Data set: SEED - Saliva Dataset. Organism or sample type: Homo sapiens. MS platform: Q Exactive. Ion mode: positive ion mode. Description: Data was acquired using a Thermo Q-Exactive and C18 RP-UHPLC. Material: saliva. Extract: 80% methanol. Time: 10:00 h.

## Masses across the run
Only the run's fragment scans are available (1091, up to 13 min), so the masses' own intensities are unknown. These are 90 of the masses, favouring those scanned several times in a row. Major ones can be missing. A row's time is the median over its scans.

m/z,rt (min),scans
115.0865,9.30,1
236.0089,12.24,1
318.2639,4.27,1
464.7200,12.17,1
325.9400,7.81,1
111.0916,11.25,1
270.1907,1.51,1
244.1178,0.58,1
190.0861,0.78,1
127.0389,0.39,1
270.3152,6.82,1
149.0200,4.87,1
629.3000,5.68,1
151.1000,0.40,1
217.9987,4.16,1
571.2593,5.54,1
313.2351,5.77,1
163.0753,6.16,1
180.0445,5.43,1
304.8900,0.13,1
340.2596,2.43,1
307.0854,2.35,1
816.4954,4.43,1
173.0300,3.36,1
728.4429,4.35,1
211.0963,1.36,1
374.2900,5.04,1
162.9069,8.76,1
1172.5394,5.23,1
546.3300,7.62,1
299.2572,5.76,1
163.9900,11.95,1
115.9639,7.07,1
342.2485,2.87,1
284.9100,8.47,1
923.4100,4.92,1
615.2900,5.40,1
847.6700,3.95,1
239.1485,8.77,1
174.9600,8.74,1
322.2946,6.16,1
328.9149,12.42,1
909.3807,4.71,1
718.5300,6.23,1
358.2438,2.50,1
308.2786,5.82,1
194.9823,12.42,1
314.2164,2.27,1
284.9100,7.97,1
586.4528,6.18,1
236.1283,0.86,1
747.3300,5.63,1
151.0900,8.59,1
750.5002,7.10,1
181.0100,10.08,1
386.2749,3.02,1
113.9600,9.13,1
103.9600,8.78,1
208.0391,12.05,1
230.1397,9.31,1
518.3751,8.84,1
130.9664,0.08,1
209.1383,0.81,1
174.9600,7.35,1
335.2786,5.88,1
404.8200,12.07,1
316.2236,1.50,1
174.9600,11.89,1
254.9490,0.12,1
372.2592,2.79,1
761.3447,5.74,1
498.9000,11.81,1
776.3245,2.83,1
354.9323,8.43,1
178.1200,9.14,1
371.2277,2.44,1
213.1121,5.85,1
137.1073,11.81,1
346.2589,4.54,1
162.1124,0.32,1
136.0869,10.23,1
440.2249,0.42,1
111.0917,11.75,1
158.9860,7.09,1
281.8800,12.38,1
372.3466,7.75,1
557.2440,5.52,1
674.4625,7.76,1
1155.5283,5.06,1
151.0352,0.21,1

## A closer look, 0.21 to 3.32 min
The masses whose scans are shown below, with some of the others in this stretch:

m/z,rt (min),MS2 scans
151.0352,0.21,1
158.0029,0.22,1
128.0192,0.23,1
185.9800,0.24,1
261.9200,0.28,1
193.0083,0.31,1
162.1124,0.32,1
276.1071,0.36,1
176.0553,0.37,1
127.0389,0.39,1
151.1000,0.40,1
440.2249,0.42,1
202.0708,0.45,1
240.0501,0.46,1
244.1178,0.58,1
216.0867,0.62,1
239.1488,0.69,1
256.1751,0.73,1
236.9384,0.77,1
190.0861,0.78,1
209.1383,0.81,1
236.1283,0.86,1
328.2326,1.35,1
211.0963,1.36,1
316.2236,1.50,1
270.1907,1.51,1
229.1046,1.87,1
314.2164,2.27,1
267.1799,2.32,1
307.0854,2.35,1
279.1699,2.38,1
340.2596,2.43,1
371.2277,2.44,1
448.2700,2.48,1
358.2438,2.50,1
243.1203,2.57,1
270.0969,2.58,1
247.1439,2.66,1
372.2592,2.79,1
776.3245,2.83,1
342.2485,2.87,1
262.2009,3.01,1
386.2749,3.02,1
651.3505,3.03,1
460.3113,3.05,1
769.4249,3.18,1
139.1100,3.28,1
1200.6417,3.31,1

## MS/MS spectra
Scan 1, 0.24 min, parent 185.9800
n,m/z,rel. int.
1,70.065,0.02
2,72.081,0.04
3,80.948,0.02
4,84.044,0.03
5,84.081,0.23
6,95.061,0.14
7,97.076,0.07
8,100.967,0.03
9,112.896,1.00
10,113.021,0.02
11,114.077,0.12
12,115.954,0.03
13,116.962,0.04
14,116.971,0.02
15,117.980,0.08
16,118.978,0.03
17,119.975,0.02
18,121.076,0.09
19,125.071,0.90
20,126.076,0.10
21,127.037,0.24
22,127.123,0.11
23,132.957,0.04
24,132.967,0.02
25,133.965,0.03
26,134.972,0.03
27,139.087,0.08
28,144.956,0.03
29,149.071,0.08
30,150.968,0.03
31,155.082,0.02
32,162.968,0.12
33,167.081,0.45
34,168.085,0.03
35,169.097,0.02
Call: No confident formula. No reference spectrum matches.

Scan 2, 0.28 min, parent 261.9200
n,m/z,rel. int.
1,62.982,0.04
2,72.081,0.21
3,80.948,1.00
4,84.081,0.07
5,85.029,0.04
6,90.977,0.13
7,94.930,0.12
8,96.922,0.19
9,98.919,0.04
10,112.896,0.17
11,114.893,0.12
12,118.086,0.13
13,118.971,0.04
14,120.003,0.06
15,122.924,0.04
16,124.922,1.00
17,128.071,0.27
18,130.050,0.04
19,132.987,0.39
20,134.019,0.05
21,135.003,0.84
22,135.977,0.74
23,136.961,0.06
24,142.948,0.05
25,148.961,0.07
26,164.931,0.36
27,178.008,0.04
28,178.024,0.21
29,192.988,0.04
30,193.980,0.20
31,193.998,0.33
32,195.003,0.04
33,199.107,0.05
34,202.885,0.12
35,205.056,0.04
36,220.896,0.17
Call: Likely inorganic or metal-containing ion. Estimated probability 0.65.

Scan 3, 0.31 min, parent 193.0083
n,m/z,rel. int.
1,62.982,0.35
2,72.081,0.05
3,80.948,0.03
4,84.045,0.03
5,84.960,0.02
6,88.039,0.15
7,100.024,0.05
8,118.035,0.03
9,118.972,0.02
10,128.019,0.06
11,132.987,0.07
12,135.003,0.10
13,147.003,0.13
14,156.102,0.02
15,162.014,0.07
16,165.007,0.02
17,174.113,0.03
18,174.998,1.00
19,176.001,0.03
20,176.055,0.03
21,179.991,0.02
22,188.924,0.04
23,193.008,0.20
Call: Precursor loses H2O to 174.998, CH2O2 to 147.003. No confident formula. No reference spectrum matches.

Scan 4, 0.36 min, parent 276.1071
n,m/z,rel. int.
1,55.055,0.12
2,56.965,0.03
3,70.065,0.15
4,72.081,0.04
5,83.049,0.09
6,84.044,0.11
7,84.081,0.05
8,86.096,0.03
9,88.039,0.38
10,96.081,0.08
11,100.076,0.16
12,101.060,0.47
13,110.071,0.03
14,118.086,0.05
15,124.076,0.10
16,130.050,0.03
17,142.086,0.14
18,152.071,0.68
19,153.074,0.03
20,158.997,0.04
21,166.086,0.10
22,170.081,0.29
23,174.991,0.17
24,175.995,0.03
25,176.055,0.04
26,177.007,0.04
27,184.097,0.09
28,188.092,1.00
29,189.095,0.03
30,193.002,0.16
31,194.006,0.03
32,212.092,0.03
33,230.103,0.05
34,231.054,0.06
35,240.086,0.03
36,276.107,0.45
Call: Ion formula C11H18NO7+; adduct and structure open. Estimated probability 0.99. Likely class: Carboxylic acids and derivatives.
Annotated peaks:
- 55.055: C4H7+
- 70.065: C4H8N+
- 83.049: C5H7O+
- 84.044: C4H6NO+
- 84.081: C5H10N+
- 88.039: C3H6NO2+
- 96.081: C6H10N+
- 100.076: C5H10NO+
- 101.060: C5H9O2+
- 118.086: C5H12NO2+
- 124.076: C7H10NO+
- 142.086: C7H12NO2+
- 152.071: C8H10NO2+
- 166.086: C9H12NO2+
- 170.081: C8H12NO3+
- 184.097: C9H14NO3+
- 188.092: C8H14NO4+
- 230.103: C10H16NO5+
- 276.107: C11H18NO7+ precursor

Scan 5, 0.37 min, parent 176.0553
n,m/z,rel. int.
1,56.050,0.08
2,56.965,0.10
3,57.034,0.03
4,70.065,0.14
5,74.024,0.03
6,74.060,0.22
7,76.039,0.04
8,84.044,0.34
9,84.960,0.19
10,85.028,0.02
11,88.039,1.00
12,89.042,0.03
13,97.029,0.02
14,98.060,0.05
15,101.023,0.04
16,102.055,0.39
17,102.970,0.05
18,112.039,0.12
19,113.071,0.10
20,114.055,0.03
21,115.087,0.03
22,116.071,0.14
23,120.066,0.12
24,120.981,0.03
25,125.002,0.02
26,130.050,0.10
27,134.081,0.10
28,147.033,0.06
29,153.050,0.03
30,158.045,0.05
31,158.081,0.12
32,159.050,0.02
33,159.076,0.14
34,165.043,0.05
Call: Ion C6H10NO5+, likely [M+H]+ of C6H9NO5; structure open. Estimated probability 0.91. Likely class: Carboxylic acids and derivatives.
Annotated peaks:
- 56.050: C3H6N+
- 70.065: C4H8N+
- 74.060: C3H8NO+
- 84.044: C4H6NO+
- 88.039: C3H6NO2+
- 98.060: C5H8NO+
- 101.023: C4H5O3+
- 102.055: C4H8NO2+
- 112.039: C5H6NO2+
- 120.066: C4H10NO3+
- 130.050: C5H8NO3+
- 158.045: C6H8NO4+

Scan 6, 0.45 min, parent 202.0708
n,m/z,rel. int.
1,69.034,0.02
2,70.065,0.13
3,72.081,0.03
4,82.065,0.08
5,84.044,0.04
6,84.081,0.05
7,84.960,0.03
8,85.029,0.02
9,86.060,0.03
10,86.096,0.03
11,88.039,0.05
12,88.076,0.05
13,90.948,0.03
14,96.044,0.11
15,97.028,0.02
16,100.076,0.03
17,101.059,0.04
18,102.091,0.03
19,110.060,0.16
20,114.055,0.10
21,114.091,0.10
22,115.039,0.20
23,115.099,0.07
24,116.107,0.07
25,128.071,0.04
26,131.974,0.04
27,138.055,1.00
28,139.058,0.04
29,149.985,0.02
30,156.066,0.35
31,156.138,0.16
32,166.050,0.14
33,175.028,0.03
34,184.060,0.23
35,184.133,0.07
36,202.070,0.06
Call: Ion C8H12NO5+, likely [M+H]+ of C8H11NO5; structure open. Estimated probability 0.80. Likely class: Carboxylic acids and derivatives.
Annotated peaks:
- 70.065: C4H8N+
- 82.065: C5H8N+
- 84.081: C5H10N+
- 88.039: C3H6NO2+
- 88.076: C4H10NO+
- 96.044: C5H6NO+
- 110.060: C6H8NO+
- 114.055: C5H8NO2+
- 114.091: C6H12NO+
- 115.039: C5H7O3+
- 128.071: C6H10NO2+
- 138.055: C7H8NO2+
- 156.066: C7H10NO3+
- 166.050: C8H8NO3+
- 184.060: C8H10NO4+
- 202.070: C8H12NO5+ precursor

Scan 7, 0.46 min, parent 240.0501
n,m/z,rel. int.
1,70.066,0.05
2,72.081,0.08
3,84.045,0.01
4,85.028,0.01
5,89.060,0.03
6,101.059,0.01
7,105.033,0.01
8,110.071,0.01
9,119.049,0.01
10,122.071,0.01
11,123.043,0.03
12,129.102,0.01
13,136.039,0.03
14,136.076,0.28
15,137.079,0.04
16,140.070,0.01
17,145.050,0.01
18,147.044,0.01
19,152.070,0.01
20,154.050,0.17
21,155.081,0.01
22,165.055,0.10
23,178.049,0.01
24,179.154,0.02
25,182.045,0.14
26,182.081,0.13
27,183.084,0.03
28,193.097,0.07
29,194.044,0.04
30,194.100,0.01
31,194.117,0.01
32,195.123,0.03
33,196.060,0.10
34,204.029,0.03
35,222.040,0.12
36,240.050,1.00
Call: Ion C10H10NO6+, likely [M+H]+ of C10H9NO6; structure open. Estimated probability 0.84.
Annotated peaks:
- 84.045: C4H6NO+
- 119.049: C8H7O+
- 123.043: C7H7O2+
- 136.039: C7H6NO2+
- 140.070: C7H10NO2+
- 147.044: C9H7O2+
- 154.050: C7H8NO3+
- 165.055: C9H9O3+
- 182.045: C8H8NO4+
- 194.044: C9H8NO4+
- 196.060: C9H10NO4+
- 204.029: C10H6NO4+
- 222.040: C10H8NO5+
- 240.050: C10H10NO6+ precursor

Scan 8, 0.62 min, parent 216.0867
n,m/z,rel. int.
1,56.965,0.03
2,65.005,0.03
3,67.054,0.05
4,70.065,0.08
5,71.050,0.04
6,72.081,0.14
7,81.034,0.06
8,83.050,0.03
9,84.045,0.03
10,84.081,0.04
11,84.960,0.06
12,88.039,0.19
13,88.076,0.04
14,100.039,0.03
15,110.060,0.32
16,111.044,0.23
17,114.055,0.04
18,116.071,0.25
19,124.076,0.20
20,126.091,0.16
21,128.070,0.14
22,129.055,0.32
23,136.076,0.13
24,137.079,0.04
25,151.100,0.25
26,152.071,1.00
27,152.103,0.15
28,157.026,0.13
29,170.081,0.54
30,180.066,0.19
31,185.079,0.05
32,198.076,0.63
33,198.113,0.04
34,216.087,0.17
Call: Ion C9H14NO5+, likely [M+H]+ of C9H13NO5; structure open. Estimated probability 0.72.
Annotated peaks:
- 67.054: C5H7+
- 70.065: C4H8N+
- 71.050: C4H7O+
- 72.081: C4H10N+
- 81.034: C5H5O+
- 84.081: C5H10N+
- 88.039: C3H6NO2+
- 88.076: C4H10NO+
- 110.060: C6H8NO+
- 111.044: C6H7O2+
- 116.071: C5H10NO2+
- 124.076: C7H10NO+
- 126.091: C7H12NO+
- 128.070: C6H10NO2+
- 129.055: C6H9O3+
- 136.076: C8H10NO+
- 152.071: C8H10NO2+
- 170.081: C8H12NO3+
- 180.066: C9H10NO3+
- 198.076: C9H12NO4+
- 216.087: C9H14NO5+ precursor

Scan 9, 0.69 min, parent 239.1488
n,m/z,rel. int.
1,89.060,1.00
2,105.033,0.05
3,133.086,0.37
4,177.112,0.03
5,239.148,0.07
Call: Ion formula C10H23O6+; adduct and structure open. Estimated probability 1.00. Likely class: Organooxygen compounds. Possibly formed in the source.
Annotated peaks:
- 89.060: C4H9O2+
- 105.033: C7H5O+
- 133.086: C6H13O3+
- 239.148: C10H23O6+ precursor

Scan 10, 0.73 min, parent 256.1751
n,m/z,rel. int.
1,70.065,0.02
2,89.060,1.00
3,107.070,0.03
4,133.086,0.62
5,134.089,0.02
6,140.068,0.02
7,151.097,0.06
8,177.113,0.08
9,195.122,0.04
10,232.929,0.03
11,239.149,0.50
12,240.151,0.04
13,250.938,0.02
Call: [M+NH4]+ of C10H22O6; probably pentaethylene glycol, OCCOCCOCCOCCOCCO or a near isomer. Estimated probability 0.75. Likely class: Organooxygen compounds.
Candidates for C10H22O6 [M+NH4]+, with the chance of each:
- pentaethylene glycol, OCCOCCOCCOCCOCCO 0.46
- not listed 0.54
Annotated peaks:
- 89.060: C4H9O2+
- 133.086: C6H13O3+
- 151.097: C6H15O4+
- 177.113: C8H17O4+
- 195.122: C8H19O5+
- 239.149: C10H23O6+

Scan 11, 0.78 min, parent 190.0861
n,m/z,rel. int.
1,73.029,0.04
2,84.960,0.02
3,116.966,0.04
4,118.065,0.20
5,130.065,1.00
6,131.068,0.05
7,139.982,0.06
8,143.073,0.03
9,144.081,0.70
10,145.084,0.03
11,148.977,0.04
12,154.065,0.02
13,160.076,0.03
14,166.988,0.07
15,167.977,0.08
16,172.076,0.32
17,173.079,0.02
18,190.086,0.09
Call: Ion C11H12NO2+, likely [M+H]+ of C11H11NO2; structure open. Estimated probability 0.90. Likely class: Indoles and derivatives.
Candidates for C11H11NO2 [M+H]+, with the chance of each:
- 2-hydroxy-3-(1H-indol-3-yl)propanal, O=CC(O)Cc1c[nH]c2ccccc12 0.25
- 2-hydroxy-3-(1H-indol-2-yl)propanal, O=CC(O)Cc1cc2ccccc2[nH]1 0.05
- not listed 0.70
Annotated peaks:
- 73.029: C3H5O2+
- 118.065: C8H8N+
- 130.065: C9H8N+
- 144.081: C10H10N+
- 172.076: C11H10NO+
- 190.086: C11H12NO2+ precursor

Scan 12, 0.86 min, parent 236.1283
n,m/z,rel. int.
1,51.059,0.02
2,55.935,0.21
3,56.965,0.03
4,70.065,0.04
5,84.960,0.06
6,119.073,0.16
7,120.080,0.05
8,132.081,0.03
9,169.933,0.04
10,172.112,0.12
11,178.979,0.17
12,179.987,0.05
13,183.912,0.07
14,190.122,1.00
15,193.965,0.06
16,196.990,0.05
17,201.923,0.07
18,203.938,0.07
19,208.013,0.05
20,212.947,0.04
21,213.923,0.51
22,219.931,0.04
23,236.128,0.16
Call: Ion C13H18NO3+, likely [M+H]+ of C13H17NO3; structure open. Estimated probability 0.95. Likely class: Carboxylic acids and derivatives.
Candidates for C13H17NO3 [M+H]+, with the chance of each:
- CC(=O)C(C)NC(Cc1ccccc1)C(=O)O (in silico) 0.11
- not listed 0.89
Annotated peaks:
- 119.073: C8H9N+•
- 120.080: C8H10N+
- 172.112: C12H14N+
- 190.122: C12H16NO+
- 236.128: C13H18NO3+ precursor

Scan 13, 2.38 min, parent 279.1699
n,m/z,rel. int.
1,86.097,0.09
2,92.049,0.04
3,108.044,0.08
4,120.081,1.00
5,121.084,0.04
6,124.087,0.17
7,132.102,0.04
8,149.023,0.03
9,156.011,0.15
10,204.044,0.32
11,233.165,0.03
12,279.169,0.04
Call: Ion C15H23N2O3+, likely [M+H]+ of C15H22N2O3; structure open. Estimated probability 0.99. Likely class: Carboxylic acids and derivatives.
Candidates for C15H22N2O3 [M+H]+, with the chance of each:
- H-Phe-Leu-OH, CC(C)CC(NC(=O)C(N)Cc1ccccc1)C(=O)O 0.06
- Phenylalanylisoleucine, CCC(C)C(NC(=O)C(N)Cc1ccccc1)C(=O)O 0.04
- not listed 0.90
Annotated peaks:
- 86.097: C5H12N+
- 108.044: C6H6NO+
- 120.081: C8H10N+
- 132.102: C6H14NO2+
- 279.169: C15H23N2O3+ precursor

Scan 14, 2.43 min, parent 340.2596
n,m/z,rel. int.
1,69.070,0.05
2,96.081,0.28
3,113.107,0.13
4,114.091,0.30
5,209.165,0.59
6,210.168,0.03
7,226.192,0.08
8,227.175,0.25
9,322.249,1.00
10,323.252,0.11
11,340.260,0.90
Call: Ion formula C18H34N3O3+; adduct and structure open. Estimated probability 0.99. Likely class: Lactams.
Annotated peaks:
- 69.070: C5H9+
- 96.081: C6H10N+
- 113.107: C6H13N2+
- 114.091: C6H12NO+
- 209.165: C12H21N2O+
- 226.192: C12H24N3O+
- 227.175: C12H23N2O2+
- 322.249: C18H32N3O2+
- 340.260: C18H34N3O3+ precursor

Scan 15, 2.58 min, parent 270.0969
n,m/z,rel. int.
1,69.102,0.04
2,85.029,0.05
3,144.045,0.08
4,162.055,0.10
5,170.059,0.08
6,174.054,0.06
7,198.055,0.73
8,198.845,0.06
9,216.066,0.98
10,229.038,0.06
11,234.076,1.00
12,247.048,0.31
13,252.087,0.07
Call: Ion C12H16NO6+, likely [M+H]+ of C12H15NO6; structure open. Estimated probability 0.99. Likely class: Benzene and substituted derivatives.
Candidates for C12H15NO6 [M+H]+, with the chance of each:
- 2-(2,3,4,5-tetrahydroxypent-1-enylamino)benzoic acid, O=C(O)c1ccccc1NC=C(O)C(O)C(O)CO 0.48
- 2-[(2,3,4-trihydroxyoxolan-2-yl)methylamino]benzoic acid, O=C(O)c1ccccc1NCC1(O)OCC(O)C1O 0.13
- Nc1c(C(=O)O)cccc1C1OC(CO)C(O)C1O 0.06
- O=C(O)c1ccccc1NC1OC(CO)C(O)C1O 0.04
- 2-[(3,4,5-trihydroxyoxan-2-yl)amino]benzoic acid, O=C(O)c1ccccc1NC1OCC(O)C(O)C1O 0.04
- not listed 0.25
Annotated peaks:
- 85.029: C4H5O2+
- 144.045: C9H6NO+
- 162.055: C9H8NO2+
- 170.059: C11H8NO+
- 198.055: C12H8NO2+
- 216.066: C12H10NO3+
- 234.076: C12H12NO4+
- 252.087: C12H14NO5+

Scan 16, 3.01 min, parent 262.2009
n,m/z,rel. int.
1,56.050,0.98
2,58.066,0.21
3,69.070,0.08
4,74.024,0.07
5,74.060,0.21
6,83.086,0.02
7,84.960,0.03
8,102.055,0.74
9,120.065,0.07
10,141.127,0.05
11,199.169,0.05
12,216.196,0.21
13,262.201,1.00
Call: Ion C13H28NO4+, likely [M+H]+ of C13H27NO4; structure open. Estimated probability 1.00. Likely class: Carboxylic acids and derivatives.
Candidates for C13H27NO4 [M+H]+, with the chance of each:
- NC(CCOCCCCCCCCCO)C(=O)O (in silico) 0.10
- not listed 0.90
Annotated peaks:
- 56.050: C3H6N+
- 58.066: C3H8N+
- 69.070: C5H9+
- 74.024: C2H4NO2+
- 74.060: C3H8NO+
- 102.055: C4H8NO2+
- 120.065: C4H10NO3+
- 141.127: C9H17O+
- 199.169: C12H23O2+
- 216.196: C12H26NO2+
- 262.201: C13H28NO4+ precursor

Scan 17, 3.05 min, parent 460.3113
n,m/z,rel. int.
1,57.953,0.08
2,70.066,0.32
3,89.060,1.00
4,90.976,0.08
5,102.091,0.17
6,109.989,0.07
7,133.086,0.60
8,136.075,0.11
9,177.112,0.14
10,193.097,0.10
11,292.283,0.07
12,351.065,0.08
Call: Ion formula C20H46NO10+; adduct and structure open. Estimated probability 0.99. Likely class: Organooxygen compounds.
Annotated peaks:
- 89.060: C4H9O2+
- 133.086: C6H13O3+
- 177.112: C8H17O4+

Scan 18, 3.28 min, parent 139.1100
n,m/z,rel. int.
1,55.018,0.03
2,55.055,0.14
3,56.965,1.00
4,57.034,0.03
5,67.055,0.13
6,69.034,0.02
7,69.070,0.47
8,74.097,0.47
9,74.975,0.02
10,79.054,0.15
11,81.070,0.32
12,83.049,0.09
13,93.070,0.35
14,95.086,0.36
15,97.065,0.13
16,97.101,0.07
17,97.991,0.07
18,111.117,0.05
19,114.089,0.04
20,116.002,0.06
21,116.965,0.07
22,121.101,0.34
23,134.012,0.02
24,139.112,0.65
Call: Ion formula C9H15O+; adduct and structure open. Estimated probability 0.92.
Annotated peaks:
- 55.055: C4H7+
- 67.055: C5H7+
- 69.070: C5H9+
- 79.054: C6H7+
- 81.070: C6H9+
- 83.049: C5H7O+
- 93.070: C7H9+
- 95.086: C7H11+
- 97.065: C6H9O+
- 97.101: C7H13+
- 111.117: C8H15+
- 121.101: C9H13+
- 139.112: C9H15O+ precursor

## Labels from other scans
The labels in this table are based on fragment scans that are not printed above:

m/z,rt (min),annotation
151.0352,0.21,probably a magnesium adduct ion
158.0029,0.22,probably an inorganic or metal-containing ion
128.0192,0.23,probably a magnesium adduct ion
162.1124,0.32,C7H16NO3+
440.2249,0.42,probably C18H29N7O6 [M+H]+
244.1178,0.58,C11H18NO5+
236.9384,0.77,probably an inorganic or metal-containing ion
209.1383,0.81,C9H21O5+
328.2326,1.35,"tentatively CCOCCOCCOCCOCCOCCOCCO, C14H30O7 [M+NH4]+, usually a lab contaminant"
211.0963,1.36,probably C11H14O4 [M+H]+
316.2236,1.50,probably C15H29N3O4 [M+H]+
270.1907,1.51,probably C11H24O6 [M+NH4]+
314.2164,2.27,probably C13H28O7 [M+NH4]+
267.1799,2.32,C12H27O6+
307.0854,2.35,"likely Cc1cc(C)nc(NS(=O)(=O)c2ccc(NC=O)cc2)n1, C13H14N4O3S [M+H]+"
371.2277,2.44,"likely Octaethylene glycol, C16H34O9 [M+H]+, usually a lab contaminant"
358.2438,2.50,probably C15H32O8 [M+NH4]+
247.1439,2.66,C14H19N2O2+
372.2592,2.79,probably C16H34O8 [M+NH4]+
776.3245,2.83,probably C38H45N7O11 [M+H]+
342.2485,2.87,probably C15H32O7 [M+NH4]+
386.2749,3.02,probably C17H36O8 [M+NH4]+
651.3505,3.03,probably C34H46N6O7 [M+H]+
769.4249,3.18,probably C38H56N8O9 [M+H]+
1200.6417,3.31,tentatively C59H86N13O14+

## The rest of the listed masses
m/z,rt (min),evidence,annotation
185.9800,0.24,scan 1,not assigned
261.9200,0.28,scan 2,probably an inorganic or metal-containing ion
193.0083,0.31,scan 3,not assigned
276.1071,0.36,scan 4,C11H18NO7+
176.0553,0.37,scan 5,probably C6H9NO5 [M+H]+
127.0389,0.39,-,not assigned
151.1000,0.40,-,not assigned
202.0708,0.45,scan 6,probably C8H11NO5 [M+H]+
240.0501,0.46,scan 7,probably C10H9NO6 [M+H]+
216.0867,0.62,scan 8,probably C9H13NO5 [M+H]+
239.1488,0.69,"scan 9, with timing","probably [M+H]+ of the molecule that gives 256.1751 (likely pentaethylene glycol or an isomer), usually a lab contaminant"
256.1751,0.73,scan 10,"likely pentaethylene glycol or an isomer, C10H22O6 [M+NH4]+, usually a lab contaminant"
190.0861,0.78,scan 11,probably C11H11NO2 [M+H]+
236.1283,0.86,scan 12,probably C13H17NO3 [M+H]+
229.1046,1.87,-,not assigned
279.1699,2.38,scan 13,probably C15H22N2O3 [M+H]+
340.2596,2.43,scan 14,C18H34N3O3+
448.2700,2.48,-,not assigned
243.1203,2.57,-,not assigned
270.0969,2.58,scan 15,probably C12H15NO6 [M+H]+
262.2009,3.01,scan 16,probably C13H27NO4 [M+H]+
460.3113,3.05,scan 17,C20H46NO10+
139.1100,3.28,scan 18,C9H15O+

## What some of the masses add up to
- At 0.73 min, 2 masses probably come from one molecule, likely pentaethylene glycol or an isomer (C10H22O6), usually a lab contaminant: 256.1751 [M+NH4]+ and 239.1488 [M+H]+.